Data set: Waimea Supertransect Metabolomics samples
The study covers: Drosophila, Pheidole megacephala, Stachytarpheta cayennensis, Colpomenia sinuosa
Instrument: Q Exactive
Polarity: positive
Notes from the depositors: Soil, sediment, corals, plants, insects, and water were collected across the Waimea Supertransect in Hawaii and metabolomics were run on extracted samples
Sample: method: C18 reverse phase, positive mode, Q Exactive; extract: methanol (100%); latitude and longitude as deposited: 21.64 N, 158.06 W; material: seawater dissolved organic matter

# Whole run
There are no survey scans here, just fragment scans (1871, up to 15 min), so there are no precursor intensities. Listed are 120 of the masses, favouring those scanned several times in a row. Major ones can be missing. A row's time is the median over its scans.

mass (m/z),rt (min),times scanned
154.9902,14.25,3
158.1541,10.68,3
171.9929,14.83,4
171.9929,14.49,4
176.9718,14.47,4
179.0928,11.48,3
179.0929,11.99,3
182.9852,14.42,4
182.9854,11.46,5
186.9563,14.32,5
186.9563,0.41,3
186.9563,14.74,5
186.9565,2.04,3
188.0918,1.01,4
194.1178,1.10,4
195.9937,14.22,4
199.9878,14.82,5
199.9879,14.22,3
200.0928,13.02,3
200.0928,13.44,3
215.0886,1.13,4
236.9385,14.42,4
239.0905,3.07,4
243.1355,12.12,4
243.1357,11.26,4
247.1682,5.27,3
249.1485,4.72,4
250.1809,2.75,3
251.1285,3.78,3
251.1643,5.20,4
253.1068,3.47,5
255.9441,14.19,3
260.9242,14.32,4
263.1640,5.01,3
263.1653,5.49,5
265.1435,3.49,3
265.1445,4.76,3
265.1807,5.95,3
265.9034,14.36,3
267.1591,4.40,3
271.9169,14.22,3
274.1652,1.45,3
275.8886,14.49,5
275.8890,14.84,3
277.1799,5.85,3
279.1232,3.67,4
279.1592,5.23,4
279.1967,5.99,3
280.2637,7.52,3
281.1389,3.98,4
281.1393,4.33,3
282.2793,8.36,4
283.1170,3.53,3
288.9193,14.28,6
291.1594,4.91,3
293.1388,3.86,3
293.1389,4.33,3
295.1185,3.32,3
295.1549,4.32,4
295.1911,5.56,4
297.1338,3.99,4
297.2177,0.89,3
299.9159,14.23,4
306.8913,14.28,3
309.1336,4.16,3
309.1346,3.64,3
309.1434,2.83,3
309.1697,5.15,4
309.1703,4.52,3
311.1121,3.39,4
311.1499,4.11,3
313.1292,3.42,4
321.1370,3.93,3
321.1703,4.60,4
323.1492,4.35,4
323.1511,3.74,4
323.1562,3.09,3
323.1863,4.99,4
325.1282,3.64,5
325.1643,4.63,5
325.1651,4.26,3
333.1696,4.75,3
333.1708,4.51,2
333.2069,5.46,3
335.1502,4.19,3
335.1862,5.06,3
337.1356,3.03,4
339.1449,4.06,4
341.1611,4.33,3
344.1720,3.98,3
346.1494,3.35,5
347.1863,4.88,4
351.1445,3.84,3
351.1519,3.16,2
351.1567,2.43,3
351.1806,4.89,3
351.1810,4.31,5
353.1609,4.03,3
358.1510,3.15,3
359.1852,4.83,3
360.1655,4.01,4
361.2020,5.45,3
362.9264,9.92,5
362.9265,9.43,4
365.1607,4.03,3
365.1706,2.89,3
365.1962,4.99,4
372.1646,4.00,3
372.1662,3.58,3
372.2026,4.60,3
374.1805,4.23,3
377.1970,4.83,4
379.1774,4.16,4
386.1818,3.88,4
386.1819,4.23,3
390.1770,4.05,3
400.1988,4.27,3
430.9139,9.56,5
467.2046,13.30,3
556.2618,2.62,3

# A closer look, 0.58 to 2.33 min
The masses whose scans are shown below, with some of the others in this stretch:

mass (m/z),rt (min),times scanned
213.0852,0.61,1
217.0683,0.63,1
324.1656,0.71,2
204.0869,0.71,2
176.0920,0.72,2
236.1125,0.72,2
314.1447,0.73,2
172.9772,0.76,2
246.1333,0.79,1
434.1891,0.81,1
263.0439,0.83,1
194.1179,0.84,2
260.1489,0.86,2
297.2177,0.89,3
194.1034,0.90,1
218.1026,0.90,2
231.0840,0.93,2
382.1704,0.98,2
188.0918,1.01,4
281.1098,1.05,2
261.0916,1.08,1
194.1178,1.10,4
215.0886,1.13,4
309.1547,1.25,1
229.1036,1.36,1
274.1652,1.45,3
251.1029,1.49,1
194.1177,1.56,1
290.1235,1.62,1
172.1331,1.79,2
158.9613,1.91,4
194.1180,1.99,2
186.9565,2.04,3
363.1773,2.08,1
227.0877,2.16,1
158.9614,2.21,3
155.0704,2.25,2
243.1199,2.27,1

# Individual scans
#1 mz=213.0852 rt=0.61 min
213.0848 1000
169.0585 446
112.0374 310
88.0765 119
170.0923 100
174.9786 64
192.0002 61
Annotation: Fragments with one fitting formula: 88.0765 C4H10NO+.

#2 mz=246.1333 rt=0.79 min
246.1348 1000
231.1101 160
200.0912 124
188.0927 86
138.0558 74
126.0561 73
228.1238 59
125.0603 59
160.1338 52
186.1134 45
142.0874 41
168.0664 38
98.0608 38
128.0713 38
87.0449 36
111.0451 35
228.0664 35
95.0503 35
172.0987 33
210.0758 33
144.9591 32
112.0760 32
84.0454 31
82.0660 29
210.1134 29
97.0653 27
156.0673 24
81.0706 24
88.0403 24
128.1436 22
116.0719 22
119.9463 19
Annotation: Precursor loses H2O to 228.1238, C2H6O to 200.0912, C2H4O2 to 186.1134, C3H2O3 to 160.1338. Assigned product ions: 188.0927 C8H14NO4+, 126.0561 C6H8NO2+. C11H20NO5+; most likely C11H19NO5 as [M+H]+. No structure assigned. Estimated probability 0.74.

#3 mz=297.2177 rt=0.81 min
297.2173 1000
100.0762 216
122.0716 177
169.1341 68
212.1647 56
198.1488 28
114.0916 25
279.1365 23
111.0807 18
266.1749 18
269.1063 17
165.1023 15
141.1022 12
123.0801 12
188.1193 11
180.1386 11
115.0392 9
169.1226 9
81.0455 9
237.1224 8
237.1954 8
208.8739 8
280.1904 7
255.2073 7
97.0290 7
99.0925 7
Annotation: Fragments with one fitting formula: 100.0762 C5H10NO+.

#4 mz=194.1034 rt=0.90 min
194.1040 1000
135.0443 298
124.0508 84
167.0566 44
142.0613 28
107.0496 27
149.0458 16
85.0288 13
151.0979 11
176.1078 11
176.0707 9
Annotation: Fragment formulas: 149.0458 C6H5N4O+, 124.0508 C5H6N3O+. C8H12N5O+; most likely C8H11N5O as [M+H]+. No structure assigned.

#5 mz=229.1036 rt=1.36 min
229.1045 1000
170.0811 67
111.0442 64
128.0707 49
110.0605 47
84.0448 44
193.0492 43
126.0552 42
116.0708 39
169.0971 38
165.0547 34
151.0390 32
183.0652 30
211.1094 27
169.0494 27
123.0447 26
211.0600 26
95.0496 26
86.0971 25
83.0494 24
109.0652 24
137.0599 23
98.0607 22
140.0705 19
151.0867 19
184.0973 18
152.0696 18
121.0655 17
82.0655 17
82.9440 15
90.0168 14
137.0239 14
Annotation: Not annotated.

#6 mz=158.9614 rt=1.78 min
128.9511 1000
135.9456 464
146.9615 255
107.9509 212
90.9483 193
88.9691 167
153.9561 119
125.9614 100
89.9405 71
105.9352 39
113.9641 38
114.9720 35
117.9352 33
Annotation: Reads as salt cluster ion. Estimated probability 0.80.

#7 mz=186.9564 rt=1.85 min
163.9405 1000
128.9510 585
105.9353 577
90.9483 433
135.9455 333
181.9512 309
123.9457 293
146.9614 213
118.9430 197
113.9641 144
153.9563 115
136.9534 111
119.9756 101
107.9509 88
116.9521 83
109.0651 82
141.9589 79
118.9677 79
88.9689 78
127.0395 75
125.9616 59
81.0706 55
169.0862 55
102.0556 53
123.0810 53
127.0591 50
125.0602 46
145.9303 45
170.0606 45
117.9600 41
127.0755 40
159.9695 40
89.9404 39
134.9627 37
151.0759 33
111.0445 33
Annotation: Reads as inorganic or metal-containing ion. Estimated probability 0.80.

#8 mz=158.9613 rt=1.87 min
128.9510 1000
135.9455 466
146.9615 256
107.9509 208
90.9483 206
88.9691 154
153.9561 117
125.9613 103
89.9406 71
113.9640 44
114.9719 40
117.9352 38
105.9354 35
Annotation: Reads as inorganic or metal-containing ion. Estimated probability 0.80.

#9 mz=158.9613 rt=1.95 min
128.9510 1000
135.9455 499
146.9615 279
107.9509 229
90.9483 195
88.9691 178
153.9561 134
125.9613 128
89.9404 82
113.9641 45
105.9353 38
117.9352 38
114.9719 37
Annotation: Reads as inorganic or metal-containing ion. Estimated probability 0.80.

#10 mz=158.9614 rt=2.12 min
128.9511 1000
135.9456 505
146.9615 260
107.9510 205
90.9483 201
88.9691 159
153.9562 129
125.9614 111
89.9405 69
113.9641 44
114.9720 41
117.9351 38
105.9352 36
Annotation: Reads as salt cluster ion. Estimated probability 0.80.

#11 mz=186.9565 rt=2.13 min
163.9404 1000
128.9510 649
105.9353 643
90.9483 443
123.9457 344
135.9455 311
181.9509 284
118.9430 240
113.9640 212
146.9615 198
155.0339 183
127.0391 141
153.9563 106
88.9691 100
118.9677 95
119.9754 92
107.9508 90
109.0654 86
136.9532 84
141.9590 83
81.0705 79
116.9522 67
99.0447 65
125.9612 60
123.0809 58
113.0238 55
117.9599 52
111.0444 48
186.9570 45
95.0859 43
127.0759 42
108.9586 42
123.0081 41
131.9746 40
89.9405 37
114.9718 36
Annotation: Reads as inorganic or metal-containing ion. Estimated probability 0.80.

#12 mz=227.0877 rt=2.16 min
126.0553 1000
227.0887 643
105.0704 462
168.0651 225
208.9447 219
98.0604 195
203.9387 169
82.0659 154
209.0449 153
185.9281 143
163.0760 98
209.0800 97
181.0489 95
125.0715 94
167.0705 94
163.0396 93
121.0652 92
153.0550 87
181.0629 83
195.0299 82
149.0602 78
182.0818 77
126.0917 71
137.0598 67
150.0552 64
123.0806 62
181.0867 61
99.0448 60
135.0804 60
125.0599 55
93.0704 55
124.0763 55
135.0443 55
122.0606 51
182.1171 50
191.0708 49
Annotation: Tentative composition C9H16NaO5+. This ion alone may not settle the call. Some main peaks are unassigned, so the spectrum may be mixed.

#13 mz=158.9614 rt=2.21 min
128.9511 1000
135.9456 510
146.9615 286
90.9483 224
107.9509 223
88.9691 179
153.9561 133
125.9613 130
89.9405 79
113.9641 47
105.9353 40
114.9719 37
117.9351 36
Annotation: Reads as salt cluster ion. Estimated probability 0.80.

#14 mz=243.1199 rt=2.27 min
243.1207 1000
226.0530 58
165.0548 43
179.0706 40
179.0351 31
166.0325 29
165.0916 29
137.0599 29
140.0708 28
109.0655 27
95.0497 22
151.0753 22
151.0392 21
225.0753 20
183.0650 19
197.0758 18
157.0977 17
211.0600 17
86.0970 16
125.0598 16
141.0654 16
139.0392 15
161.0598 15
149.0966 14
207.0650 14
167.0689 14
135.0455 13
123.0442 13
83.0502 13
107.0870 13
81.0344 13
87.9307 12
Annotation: Not annotated.

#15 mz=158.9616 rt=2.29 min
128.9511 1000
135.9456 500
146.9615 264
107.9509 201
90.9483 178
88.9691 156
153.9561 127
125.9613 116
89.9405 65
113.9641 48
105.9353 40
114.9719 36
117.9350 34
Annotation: Reads as salt cluster ion. Estimated probability 0.80.

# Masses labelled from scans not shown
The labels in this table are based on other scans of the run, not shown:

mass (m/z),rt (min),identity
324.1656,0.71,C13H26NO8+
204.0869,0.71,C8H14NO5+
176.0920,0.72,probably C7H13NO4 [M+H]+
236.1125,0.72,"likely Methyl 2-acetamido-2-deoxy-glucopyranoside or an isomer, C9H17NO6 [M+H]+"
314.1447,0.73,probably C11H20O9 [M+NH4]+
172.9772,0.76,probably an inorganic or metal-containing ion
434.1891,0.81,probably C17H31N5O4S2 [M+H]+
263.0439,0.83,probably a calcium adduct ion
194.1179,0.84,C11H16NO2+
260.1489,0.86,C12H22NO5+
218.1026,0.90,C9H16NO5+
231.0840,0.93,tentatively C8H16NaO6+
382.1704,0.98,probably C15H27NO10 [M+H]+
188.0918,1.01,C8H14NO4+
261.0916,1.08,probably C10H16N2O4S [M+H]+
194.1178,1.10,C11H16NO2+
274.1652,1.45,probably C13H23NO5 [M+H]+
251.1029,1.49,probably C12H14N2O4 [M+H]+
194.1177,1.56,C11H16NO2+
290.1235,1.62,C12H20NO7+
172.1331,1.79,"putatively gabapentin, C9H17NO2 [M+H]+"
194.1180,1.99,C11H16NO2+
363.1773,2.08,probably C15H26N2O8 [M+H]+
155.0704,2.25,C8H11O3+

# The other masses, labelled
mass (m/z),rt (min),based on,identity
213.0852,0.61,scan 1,unknown
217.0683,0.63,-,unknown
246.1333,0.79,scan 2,probably C11H19NO5 [M+H]+
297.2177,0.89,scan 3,unknown
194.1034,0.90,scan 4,probably C8H11N5O [M+H]+
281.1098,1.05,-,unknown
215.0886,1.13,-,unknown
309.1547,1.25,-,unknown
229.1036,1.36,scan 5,unknown
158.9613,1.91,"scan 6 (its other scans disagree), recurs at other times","probably a salt cluster ion (perhaps background, or a peak's tail)"
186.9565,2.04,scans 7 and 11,probably an inorganic or metal-containing ion
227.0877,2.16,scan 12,tentatively C9H16NaO5+ (the spectrum may be mixed)
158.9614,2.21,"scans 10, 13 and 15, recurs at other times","probably a salt cluster ion (perhaps background, or a peak's tail)"
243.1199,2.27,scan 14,unknown